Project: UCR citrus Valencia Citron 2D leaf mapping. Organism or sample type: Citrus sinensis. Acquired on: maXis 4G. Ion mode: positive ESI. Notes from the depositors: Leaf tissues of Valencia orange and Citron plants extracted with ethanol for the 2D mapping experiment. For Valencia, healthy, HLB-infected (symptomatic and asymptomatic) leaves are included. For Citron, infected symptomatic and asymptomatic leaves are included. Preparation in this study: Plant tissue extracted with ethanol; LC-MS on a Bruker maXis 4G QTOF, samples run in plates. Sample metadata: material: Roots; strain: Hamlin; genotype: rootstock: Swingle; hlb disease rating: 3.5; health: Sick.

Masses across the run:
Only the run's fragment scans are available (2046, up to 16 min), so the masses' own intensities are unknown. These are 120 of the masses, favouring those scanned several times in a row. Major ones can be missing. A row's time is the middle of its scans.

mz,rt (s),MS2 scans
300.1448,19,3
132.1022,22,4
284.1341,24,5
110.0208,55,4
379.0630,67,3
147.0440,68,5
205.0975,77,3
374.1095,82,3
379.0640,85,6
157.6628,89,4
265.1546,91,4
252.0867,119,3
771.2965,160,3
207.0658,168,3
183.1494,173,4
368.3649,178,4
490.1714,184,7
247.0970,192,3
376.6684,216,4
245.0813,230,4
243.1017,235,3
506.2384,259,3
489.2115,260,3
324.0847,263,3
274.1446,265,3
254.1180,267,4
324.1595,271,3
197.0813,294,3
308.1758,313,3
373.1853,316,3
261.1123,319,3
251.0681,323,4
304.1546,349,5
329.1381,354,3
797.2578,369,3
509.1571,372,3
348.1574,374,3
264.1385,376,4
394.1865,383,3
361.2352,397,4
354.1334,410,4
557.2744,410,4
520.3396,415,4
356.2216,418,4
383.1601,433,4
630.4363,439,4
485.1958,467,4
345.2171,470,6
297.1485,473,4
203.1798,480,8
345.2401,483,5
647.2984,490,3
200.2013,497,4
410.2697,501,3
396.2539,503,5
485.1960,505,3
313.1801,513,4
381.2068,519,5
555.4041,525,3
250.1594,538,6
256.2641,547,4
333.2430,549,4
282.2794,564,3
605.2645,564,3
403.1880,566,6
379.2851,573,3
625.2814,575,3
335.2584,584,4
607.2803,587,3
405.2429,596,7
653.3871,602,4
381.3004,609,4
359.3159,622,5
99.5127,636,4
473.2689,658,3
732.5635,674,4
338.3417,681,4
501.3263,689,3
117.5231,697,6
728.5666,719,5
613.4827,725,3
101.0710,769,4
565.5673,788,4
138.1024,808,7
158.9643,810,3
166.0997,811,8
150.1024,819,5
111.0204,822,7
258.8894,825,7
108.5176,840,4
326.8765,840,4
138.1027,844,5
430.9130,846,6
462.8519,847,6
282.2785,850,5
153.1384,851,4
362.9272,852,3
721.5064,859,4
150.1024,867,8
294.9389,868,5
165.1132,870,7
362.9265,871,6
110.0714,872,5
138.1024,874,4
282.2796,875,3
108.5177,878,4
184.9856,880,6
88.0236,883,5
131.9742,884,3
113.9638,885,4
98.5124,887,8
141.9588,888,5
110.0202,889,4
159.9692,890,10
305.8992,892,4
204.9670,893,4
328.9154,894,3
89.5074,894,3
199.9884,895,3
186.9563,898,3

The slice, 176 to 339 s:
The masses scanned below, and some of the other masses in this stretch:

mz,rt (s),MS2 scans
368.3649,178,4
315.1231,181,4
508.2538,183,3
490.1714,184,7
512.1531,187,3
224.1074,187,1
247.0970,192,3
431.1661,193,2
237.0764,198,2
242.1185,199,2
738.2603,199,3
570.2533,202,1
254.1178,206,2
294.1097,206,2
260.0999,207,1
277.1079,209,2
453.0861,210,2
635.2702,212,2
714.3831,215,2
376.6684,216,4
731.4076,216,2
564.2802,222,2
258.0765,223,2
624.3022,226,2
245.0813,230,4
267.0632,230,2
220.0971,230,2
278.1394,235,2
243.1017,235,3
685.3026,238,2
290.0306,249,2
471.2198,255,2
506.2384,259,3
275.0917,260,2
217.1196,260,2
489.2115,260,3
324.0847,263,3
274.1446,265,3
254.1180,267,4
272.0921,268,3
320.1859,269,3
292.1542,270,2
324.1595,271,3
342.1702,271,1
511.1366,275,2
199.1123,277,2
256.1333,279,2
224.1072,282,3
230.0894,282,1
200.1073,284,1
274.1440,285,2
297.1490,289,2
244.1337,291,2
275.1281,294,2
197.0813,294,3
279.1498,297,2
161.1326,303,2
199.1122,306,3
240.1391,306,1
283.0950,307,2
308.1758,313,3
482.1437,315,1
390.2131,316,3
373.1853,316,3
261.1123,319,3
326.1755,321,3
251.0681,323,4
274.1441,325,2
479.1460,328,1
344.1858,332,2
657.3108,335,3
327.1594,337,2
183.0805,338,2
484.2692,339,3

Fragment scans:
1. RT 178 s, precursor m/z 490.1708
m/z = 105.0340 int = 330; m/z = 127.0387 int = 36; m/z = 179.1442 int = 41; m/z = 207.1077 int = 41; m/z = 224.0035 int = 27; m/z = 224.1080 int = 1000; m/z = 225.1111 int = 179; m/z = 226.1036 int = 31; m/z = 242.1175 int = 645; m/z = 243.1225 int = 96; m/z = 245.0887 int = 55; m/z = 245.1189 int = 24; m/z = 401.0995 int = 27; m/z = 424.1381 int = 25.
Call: Tentative composition C24H28NO10+.
Annotated peaks: 105.0340 C7H5O+; 179.1442 C12H19O+; 224.1080 C15H14NO+; 242.1175 C15H16NO2+; 245.0887 C7H17O9+

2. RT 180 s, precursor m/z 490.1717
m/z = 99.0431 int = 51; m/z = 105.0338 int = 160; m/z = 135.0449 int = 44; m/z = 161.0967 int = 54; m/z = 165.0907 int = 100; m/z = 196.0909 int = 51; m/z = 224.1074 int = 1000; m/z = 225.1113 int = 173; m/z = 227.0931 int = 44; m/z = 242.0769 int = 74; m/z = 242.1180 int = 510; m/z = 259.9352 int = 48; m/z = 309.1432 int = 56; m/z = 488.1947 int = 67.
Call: Ion C24H28NO10+, likely [M+H]+ of C24H27NO10; structure open. This scan alone may not settle the call.
Ranked candidates for C24H27NO10 [M+H]+: O=C(O)CC(=O)OCC1OC(OC(CNC(=O)c2ccccc2)c2ccccc2)C(O)C(O)C1O (in silico), p=0.14; something else, p=0.86
Annotated peaks: 99.0431 C5H7O2+; 105.0338 C7H5O+; 135.0449 C8H7O2+; 161.0967 C11H13O+; 165.0907 C10H13O2+; 224.1074 C15H14NO+; 227.0931 C11H15O5+; 242.1180 C15H16NO2+

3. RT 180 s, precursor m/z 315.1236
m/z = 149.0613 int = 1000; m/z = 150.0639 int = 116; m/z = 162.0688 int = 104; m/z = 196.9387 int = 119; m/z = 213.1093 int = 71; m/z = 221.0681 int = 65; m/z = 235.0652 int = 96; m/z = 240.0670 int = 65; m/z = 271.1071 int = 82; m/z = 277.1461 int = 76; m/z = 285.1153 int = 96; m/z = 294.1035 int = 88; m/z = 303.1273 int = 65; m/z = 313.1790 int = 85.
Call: Tentative composition C18H19O5+. Much of the strong signal is not assigned to this ion.

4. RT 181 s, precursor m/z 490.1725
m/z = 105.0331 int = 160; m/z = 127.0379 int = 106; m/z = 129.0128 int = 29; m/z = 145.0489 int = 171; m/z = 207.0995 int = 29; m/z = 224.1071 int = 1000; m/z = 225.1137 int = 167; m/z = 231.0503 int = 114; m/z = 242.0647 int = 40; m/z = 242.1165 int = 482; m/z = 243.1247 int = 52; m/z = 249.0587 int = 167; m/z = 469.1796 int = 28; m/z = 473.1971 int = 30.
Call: Ion C24H28NO10+, likely [M+H]+ of C24H27NO10; structure open.
Ranked candidates for C24H27NO10 [M+H]+: O=C(O)CC(=O)OCC1OC(OC(CNC(=O)c2ccccc2)c2ccccc2)C(O)C(O)C1O (in silico), p=0.19; something else, p=0.81
Annotated peaks: 105.0331 C7H5O+; 127.0379 C6H7O3+; 145.0489 C6H9O4+; 224.1071 C15H14NO+; 225.1137 C12H17O4+; 231.0503 C9H11O7+; 242.0647 C10H12NO6+; 242.1165 C15H16NO2+; 243.1247 C12H19O5+; 249.0587 C9H13O8+

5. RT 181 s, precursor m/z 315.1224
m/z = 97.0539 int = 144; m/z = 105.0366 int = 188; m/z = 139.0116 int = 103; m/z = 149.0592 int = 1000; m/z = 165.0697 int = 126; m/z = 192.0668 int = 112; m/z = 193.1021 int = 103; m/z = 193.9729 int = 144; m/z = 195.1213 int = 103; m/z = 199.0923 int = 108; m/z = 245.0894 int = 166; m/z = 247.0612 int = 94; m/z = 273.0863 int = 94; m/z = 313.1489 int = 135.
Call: [M+H]+ of C18H18O5; best candidate, uncertain: Diethylene glycol dibenzoate, O=C(OCCOCCOC(=O)c1ccccc1)c1ccccc1.
Ranked candidates for C18H18O5 [M+H]+: Diethylene glycol dibenzoate, O=C(OCCOCCOC(=O)c1ccccc1)c1ccccc1, p=0.52; something else, p=0.48
Annotated peaks: 149.0592 C9H9O2+ loss of C9H10O3; 165.0697 C13H9+ loss of C5H10O5; 193.1021 C15H13+ loss of C3H6O5; 247.0612 C13H11O5+ loss of C5H8

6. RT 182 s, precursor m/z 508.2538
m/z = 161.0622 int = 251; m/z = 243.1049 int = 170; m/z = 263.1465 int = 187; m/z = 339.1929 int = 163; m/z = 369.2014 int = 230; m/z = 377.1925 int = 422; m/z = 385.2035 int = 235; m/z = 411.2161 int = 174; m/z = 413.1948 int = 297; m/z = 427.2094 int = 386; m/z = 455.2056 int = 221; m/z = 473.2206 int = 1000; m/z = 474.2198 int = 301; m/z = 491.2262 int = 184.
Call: Tentative composition C26H38NO9+.
Annotated peaks: 339.1929 C22H27O3+ loss of C4H11NO6; 385.2035 C23H29O5+ loss of C3H9NO4; 411.2161 C25H31O5+; 413.1948 C24H29O6+; 427.2094 C25H31O6+; 455.2056 C26H31O7+ loss of 2 H2O + NH3; 473.2206 C26H33O8+ loss of H2O + NH3; 491.2262 C26H35O9+ loss of NH3

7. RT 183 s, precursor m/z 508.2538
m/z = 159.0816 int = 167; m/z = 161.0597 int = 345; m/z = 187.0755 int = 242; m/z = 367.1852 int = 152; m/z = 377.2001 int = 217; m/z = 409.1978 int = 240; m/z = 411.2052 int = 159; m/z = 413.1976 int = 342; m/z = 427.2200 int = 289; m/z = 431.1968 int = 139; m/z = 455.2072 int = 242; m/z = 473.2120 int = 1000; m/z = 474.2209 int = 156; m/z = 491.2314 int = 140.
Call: Tentative composition C26H38NO9+.
Annotated peaks: 159.0816 C11H11O+; 161.0597 C10H9O2+; 187.0755 C12H11O2+; 409.1978 C25H29O5+; 413.1976 C24H29O6+; 455.2072 C26H31O7+ loss of 2 H2O + NH3; 491.2314 C26H35O9+ loss of NH3

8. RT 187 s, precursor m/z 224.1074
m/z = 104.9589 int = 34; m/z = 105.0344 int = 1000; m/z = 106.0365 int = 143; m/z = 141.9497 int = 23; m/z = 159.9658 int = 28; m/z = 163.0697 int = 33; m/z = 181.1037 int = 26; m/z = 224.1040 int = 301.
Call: Composition C15H14NO+; not identified further.
Annotated peaks: 105.0344 C7H5O+ loss of C8H9N

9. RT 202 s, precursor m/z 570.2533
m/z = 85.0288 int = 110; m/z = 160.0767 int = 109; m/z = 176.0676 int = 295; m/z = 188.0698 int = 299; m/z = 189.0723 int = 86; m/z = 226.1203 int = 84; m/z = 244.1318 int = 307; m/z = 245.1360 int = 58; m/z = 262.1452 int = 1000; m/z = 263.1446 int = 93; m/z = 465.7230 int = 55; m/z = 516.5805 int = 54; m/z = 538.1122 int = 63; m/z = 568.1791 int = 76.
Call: Ion C27H40NO12+, likely [M+H]+ of C27H39NO12; structure open.
Annotated peaks: 85.0288 C4H5O2+; 160.0767 C10H10NO+; 188.0698 C11H10NO2+; 244.1318 C15H18NO2+; 262.1452 C15H20NO3+; 263.1446 C19H19O+

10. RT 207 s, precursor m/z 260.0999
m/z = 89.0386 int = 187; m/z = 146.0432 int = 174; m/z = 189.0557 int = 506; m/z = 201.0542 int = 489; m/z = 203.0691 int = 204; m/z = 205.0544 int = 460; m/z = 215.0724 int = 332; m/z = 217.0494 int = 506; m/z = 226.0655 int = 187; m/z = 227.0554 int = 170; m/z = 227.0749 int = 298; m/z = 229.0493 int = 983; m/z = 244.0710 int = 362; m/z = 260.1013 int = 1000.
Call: Tentative composition C15H15O4+. The selected precursor is its M+1 isotope peak.

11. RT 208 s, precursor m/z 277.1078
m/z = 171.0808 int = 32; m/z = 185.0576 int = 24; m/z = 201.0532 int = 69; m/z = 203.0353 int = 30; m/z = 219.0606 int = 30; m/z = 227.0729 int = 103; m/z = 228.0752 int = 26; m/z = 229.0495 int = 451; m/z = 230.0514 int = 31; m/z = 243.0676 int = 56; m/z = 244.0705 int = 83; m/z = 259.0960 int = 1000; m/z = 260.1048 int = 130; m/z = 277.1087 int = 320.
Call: Ion C15H17O5+, likely [M+H]+ of C15H16O5; structure open. Class: Coumarins and derivatives.
Annotated peaks: 201.0532 C12H9O3+ loss of C3H8O2; 229.0495 C13H9O4+; 243.0676 C14H11O4+; 259.0960 C15H15O4+ loss of H2O; 277.1087 precursor

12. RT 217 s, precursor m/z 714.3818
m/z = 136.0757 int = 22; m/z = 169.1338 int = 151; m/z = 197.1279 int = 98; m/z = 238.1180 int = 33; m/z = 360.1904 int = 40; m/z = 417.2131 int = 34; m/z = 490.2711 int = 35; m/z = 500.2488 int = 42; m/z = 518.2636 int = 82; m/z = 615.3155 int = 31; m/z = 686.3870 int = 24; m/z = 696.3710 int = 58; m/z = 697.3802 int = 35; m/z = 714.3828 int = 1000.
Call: Ion C35H52N7O9+, likely [M+H]+ of C35H51N7O9; structure open. Class: Carboxylic acids and derivatives.
Ranked candidates for C35H51N7O9 [M+H]+: CC(C)C1NC(=O)C2CCCN2C(=O)C(C(C)C)NC(=O)C2CCCN2C(=O)C(C(C)O)NC(=O)CNC(=O)C(Cc2ccc(O)cc2)NC1=O (in silico), p=0.21; something else, p=0.79
Annotated peaks: 136.0757 C8H10NO+; 169.1338 C9H17N2O+; 197.1279 C10H17N2O2+; 238.1180 C11H16N3O3+; 615.3155 C30H43N6O8+ loss of C5H9NO; 686.3870 C34H52N7O8+ loss of CO; 696.3710 C35H50N7O8+ loss of H2O; 714.3828 precursor

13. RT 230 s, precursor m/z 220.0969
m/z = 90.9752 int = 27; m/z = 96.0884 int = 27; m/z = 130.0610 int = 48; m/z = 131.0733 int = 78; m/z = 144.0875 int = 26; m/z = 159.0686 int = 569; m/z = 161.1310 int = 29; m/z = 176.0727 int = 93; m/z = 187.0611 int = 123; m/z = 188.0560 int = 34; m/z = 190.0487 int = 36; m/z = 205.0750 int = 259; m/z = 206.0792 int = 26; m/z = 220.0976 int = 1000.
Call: Composition C12H14NO3+; not identified further.
Annotated peaks: 190.0487 C10H8NO3+ loss of C2H6; 220.0976 precursor

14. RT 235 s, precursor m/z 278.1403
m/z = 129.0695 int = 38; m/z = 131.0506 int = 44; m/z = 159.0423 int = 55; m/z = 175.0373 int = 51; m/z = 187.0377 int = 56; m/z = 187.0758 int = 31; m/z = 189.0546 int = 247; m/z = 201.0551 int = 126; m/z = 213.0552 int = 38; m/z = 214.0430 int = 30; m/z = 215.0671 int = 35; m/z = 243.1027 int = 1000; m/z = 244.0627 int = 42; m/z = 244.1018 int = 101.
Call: Ion C15H20NO4+, likely [M+NH4]+ of C15H16O4; structure open. Class: Coumarins and derivatives.
Annotated peaks: 131.0506 C9H7O+ loss of C6H13NO3; 189.0546 C11H9O3+ loss of C4H11NO; 201.0551 C12H9O3+; 243.1027 C15H15O3+ loss of H2O + NH3

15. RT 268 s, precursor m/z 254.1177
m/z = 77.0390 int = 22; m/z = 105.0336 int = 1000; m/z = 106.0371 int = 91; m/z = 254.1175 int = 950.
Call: Composition C16H16NO2+; not identified further.
Annotated peaks: 105.0336 C7H5O+ loss of C9H11NO; 254.1175 precursor

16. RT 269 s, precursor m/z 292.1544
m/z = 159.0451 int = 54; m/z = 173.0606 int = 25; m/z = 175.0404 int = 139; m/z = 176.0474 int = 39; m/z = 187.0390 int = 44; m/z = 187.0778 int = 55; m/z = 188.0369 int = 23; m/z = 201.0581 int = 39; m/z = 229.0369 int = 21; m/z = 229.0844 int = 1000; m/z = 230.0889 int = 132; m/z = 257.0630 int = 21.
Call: Ion C16H22NO4+, likely [M+NH4]+ of C16H18O4; structure open. Class: Coumarins and derivatives.
Annotated peaks: 159.0451 C10H7O2+ loss of C6H15NO2; 175.0404 C10H7O3+ loss of C6H15NO; 229.0844 C14H13O3+

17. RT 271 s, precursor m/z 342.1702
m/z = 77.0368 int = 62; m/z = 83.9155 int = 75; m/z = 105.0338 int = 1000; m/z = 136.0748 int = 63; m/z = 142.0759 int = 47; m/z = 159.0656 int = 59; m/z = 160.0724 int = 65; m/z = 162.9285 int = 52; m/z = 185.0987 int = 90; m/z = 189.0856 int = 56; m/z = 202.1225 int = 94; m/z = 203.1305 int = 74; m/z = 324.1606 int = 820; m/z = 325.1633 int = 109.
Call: Composition C20H24NO4+; not identified further.
Annotated peaks: 105.0338 C7H5O+; 136.0748 C8H10NO+; 159.0656 C7H11O4+ loss of C13H13N; 202.1225 C13H16NO+ loss of C7H8O3; 324.1606 C20H22NO3+ loss of H2O

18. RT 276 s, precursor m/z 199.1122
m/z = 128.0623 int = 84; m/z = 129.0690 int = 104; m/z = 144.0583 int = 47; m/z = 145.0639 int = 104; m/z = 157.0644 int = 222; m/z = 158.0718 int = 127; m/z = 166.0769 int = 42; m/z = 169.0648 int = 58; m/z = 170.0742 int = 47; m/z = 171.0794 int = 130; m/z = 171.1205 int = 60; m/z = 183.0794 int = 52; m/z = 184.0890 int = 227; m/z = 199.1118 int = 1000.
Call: Composition C14H15O+; not identified further.
Annotated peaks: 129.0690 C10H9+ loss of C4H6O; 145.0639 C10H9O+ loss of C4H6; 157.0644 C11H9O+ loss of C3H6; 169.0648 C12H9O+ loss of C2H6; 171.0794 C12H11O+ loss of C2H4; 183.0794 C13H11O+ loss of CH4; 199.1118 precursor

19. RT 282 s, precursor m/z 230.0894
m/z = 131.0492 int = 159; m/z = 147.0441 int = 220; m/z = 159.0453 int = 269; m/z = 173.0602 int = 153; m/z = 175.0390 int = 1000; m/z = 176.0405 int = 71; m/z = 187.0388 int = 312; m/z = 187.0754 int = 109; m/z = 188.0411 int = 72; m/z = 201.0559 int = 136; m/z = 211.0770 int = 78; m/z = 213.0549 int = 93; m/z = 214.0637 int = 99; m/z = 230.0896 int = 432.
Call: Ion C14H13O3+, likely [M+H]+ of C14H12O3; structure open. Class: Coumarins and derivatives. The selected precursor is its M+1 isotope peak.

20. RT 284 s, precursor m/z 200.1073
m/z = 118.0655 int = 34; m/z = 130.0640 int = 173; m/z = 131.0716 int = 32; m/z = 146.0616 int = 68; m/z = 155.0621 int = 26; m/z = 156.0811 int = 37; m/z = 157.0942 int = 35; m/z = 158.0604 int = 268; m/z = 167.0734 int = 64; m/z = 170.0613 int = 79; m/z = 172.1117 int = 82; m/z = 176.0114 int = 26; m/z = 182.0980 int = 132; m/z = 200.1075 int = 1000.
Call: Ion C13H14NO+, likely [M+H]+ of C13H13NO; structure open.
Ranked candidates for C13H13NO [M+H]+: 3-(3'-Methyl-2'-butenylidene)-2-indolinone, CC(C)=CC=C1C(=O)Nc2ccccc21, p=0.18; 2-(3-methylbut-2-enylidene)-1H-indol-3-one, CC(C)=CC=C1Nc2ccccc2C1=O, p=0.14; 7,7-dimethyl-1H-pyrano[2,3-g]indole, CC1(C)C=Cc2c(ccc3cc[nH]c23)O1, p=0.06; something else, p=0.62
Annotated peaks: 118.0655 C8H8N+ loss of C5H6O; 130.0640 C9H8N+ loss of C4H6O; 146.0616 C9H8NO+ loss of C4H6; 156.0811 C11H10N+ loss of C2H4O; 158.0604 C10H8NO+ loss of C3H6; 170.0613 C11H8NO+ loss of C2H6; 172.1117 C12H14N+ loss of CO; 182.0980 C13H12N+ loss of H2O; 200.1075 precursor

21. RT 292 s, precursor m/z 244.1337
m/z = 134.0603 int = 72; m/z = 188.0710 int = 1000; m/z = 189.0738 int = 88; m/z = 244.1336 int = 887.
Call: Ion C15H18NO2+, likely [M+H]+ of C15H17NO2; structure open. Class: Quinolines and derivatives.
Ranked candidates for C15H17NO2 [M+H]+: Cn1c(=O)c2c(c3ccccc31)OC(C)(C)CC2, p=0.20; something else, p=0.80
Annotated peaks: 134.0603 C8H8NO+ loss of C7H10O; 188.0710 C11H10NO2+ loss of C4H8; 244.1336 precursor

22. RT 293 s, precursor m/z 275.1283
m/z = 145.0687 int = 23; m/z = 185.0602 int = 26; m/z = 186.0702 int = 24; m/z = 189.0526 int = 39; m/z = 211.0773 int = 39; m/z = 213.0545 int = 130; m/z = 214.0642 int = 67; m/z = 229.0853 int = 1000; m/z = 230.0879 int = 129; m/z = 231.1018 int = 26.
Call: Ion C16H19O4+, likely [M+H]+ of C16H18O4; structure open. Class: Coumarins and derivatives.
Ranked candidates for C16H18O4 [M+H]+: CCOC(C)(C)C=Cc1cc2ccc(=O)oc2cc1O (in silico), p=0.06; CCOC(C)(C)C1Cc2cc3ccc(=O)oc3cc2O1 (in silico), p=0.05; CCOC1Cc2cc3ccc(=O)oc3cc2OC1(C)C (in silico), p=0.03; something else, p=0.86
Annotated peaks: 213.0545 C13H9O3+; 229.0853 C14H13O3+ loss of C2H6O

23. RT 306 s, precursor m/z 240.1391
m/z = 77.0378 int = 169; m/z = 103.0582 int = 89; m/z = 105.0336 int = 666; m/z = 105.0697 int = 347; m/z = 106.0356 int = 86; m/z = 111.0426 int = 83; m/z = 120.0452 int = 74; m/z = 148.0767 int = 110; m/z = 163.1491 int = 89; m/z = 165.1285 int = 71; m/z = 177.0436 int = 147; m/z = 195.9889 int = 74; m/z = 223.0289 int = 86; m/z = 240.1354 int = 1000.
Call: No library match. Ranked ion formulas (unconfirmed): C16H18NO+ 0.87. The first would be C16H17NO as [M+H]+. If C16H18NO+: assigned product ions: 148.0767 C9H10NO+, 120.0452 C7H6NO+, 105.0697 C8H9+, 105.0336 C7H5O+, 77.0378 C6H5+.

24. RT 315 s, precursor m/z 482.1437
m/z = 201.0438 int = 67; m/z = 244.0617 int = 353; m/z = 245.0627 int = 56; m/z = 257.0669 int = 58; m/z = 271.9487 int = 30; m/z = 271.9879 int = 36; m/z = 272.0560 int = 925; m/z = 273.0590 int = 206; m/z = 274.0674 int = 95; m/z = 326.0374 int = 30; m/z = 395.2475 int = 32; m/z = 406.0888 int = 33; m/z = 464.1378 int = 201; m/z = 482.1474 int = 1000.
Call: Ion C25H24NO9+, likely [M+H]+ of C25H23NO9; structure open.
Annotated peaks: 244.0617 C13H10NO4+; 257.0669 C11H13O7+; 272.0560 C14H10NO5+; 464.1378 C25H22NO8+ loss of H2O; 482.1474 precursor

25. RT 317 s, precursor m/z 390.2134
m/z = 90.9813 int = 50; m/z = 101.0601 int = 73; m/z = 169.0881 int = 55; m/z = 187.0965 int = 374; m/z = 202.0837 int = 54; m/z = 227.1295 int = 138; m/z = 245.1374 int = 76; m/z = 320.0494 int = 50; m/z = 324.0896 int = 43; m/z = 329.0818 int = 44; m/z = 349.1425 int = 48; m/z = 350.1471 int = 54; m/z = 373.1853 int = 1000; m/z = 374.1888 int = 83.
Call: Ion C18H32NO8+, likely [M+NH4]+ of C18H28O8; structure open.
Ranked candidates for C18H28O8 [M+NH4]+: O=C1CCCCC(=O)OCCCOC(=O)CCCCC(=O)OCCCO1 (in silico), p=0.09; CC1COC(=O)CCCCC(=O)OC(C)COC(=O)CCCCC(=O)O1 (in silico), p=0.05; CC1COC(=O)CCCCC(=O)OCC(C)OC(=O)CCCCC(=O)O1 (in silico), p=0.03; something else, p=0.83
Annotated peaks: 101.0601 C5H9O2+; 187.0965 C9H15O4+; 227.1295 C12H19O4+ loss of C6H13NO4; 245.1374 C12H21O5+ loss of C6H11NO3; 373.1853 C18H29O8+ loss of NH3

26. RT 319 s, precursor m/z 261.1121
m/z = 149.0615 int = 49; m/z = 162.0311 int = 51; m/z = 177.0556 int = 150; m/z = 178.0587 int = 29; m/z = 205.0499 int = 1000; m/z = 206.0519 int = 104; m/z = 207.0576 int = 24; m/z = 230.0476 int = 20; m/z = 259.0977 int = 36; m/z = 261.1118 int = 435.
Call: Composition C15H17O4+; not identified further. Class: Coumarins and derivatives.
Annotated peaks: 177.0556 C10H9O3+ loss of C5H8O; 205.0499 C11H9O4+ loss of C4H8; 261.1118 precursor

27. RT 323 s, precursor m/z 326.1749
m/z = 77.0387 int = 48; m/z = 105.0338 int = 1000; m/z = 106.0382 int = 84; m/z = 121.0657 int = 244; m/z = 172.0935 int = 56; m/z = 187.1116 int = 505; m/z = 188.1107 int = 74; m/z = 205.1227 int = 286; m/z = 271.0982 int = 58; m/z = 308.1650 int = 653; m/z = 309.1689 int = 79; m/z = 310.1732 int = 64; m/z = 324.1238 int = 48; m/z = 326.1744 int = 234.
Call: Composition C20H24NO3+; not identified further.
Annotated peaks: 77.0387 C6H5+; 105.0338 C7H5O+; 121.0657 C8H9O+; 187.1116 C13H15O+ loss of C7H9NO2; 205.1227 C13H17O2+ loss of C7H7NO; 308.1650 C20H22NO2+ loss of H2O; 326.1744 precursor

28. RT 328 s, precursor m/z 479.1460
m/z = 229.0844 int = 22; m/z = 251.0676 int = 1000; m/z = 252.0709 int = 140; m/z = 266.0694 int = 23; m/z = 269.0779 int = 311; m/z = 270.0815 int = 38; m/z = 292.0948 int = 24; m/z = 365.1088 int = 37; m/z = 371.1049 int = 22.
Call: Composition C28H24NaO6+; not identified further. Class: Coumarins and derivatives.
Annotated peaks: 251.0676 C14H12NaO3+; 269.0779 C14H14NaO4+

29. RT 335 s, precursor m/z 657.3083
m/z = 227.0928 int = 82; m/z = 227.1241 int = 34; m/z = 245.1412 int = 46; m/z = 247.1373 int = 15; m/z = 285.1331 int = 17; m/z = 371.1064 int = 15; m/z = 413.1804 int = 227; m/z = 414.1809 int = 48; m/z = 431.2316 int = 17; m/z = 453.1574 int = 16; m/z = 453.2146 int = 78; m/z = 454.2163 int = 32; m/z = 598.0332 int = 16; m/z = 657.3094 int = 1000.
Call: Tentative composition C30H50NaO14+.
Annotated peaks: 227.0928 C11H15O5+; 227.1241 C10H20NaO4+; 431.2316 C21H35O9+; 453.2146 C23H33O9+; 657.3094 precursor

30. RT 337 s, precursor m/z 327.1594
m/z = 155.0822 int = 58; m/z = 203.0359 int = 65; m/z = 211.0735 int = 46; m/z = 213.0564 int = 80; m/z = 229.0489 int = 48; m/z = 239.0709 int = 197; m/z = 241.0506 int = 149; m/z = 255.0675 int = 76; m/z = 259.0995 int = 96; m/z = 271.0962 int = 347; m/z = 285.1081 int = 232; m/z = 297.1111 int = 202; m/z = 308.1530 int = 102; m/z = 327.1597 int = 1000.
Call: Ion C20H23O4+, likely [M+H]+ of C20H22O4; structure open.
Ranked candidates for C20H22O4 [M+H]+: Dentatin, C=CC(C)(C)c1c2c(c(OC)c3ccc(=O)oc13)C=CC(C)(C)O2, p=0.14; C=CC(C)(C)c1c(OC)c2c(c3ccc(=O)oc13)OC(C)(C)C=C2, p=0.14; something else, p=0.72
Annotated peaks: 213.0564 C13H9O3+ loss of C7H14O; 229.0489 C13H9O4+ loss of C7H14; 239.0709 C15H11O3+ loss of C5H12O; 241.0506 C14H9O4+ loss of C6H14; 255.0675 C15H11O4+ loss of C5H12; 271.0962 C16H15O4+ loss of C4H8; 297.1111 C18H17O4+ loss of C2H6; 327.1597 precursor

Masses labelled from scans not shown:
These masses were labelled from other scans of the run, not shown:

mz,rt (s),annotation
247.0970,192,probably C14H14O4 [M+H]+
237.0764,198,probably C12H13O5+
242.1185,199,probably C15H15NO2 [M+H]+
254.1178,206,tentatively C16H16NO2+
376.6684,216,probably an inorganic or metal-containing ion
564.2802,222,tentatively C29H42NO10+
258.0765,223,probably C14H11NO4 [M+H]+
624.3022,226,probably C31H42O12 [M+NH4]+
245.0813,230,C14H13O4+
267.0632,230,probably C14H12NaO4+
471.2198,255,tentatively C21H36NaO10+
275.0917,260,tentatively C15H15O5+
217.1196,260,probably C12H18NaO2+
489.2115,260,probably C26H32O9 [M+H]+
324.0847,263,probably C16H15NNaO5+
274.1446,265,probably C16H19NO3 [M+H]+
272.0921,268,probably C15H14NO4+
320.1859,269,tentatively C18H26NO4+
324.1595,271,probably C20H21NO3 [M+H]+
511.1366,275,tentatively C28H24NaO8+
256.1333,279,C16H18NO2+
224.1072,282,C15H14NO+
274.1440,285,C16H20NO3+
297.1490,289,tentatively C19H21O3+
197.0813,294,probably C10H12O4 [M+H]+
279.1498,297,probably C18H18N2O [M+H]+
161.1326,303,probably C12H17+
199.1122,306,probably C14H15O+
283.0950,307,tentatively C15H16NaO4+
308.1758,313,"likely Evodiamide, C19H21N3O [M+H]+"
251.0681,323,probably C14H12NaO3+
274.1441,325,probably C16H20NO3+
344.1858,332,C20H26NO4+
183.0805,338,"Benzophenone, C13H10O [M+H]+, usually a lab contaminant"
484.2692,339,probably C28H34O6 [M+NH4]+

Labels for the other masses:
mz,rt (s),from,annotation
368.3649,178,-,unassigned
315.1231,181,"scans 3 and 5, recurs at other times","tentatively Diethylene glycol dibenzoate, C18H18O5 [M+H]+, usually a lab contaminant (perhaps background, or a peak's tail)"
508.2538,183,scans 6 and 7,tentatively C26H38NO9+
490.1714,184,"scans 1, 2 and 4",probably C24H27NO10 [M+H]+
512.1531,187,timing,probably [M+Na]+ of the molecule that gives 490.1714 (C24H27NO10)
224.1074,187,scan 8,C15H14NO+
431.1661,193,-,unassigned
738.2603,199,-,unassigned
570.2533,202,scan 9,probably C27H39NO12 [M+H]+
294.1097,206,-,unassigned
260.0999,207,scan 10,perhaps an isotope peak of C15H15O4+
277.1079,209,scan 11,probably C15H16O5 [M+H]+
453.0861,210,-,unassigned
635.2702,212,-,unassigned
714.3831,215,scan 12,probably C35H51N7O9 [M+H]+
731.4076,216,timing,probably [M+NH4]+ of the molecule that gives 714.3831 (C35H51N7O9)
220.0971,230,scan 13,C12H14NO3+
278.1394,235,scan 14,probably C15H16O4 [M+NH4]+
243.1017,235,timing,probably [M+H-H2O]+ of the molecule that gives 278.1394 (C15H16O4)
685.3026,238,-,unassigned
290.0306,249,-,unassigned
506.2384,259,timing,probably [M+NH4]+ of the molecule that gives 489.2115 (C26H32O9)
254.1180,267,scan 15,C16H16NO2+
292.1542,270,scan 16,probably C16H18O4 [M+NH4]+
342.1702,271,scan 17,C20H24NO4+
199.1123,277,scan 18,C14H15O+
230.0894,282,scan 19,perhaps an isotope peak of C14H13O3+
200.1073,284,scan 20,probably C13H13NO [M+H]+
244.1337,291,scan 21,probably C15H17NO2 [M+H]+
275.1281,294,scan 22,probably C16H18O4 [M+H]+
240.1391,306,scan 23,unassigned
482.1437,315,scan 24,probably C25H23NO9 [M+H]+
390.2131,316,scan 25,probably C18H28O8 [M+NH4]+
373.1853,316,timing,probably [M+H]+ of the molecule that gives 390.2131 (C18H28O8)
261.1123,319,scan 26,C15H17O4+
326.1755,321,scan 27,C20H24NO3+
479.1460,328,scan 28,C28H24NaO6+
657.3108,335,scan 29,tentatively C30H50NaO14+
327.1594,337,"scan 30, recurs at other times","probably C20H22O4 [M+H]+ (perhaps background, or a peak's tail)"

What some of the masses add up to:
- At 184 s, 2 masses probably come from one molecule, C24H27NO10: 490.1714 [M+H]+ and 512.1531 [M+Na]+.
- At 215 s, 2 masses probably come from one molecule, C35H51N7O9: 714.3831 [M+H]+ and 731.4076 [M+NH4]+.
- At 235 s, 2 masses probably come from one molecule, C15H16O4: 278.1394 [M+NH4]+ and 243.1017 [M+H-H2O]+.
- At 260 s, 2 masses probably come from one molecule, C26H32O9: 489.2115 [M+H]+ and 506.2384 [M+NH4]+.
- At 316 s, 2 masses probably come from one molecule, C18H28O8: 390.2131 [M+NH4]+ and 373.1853 [M+H]+.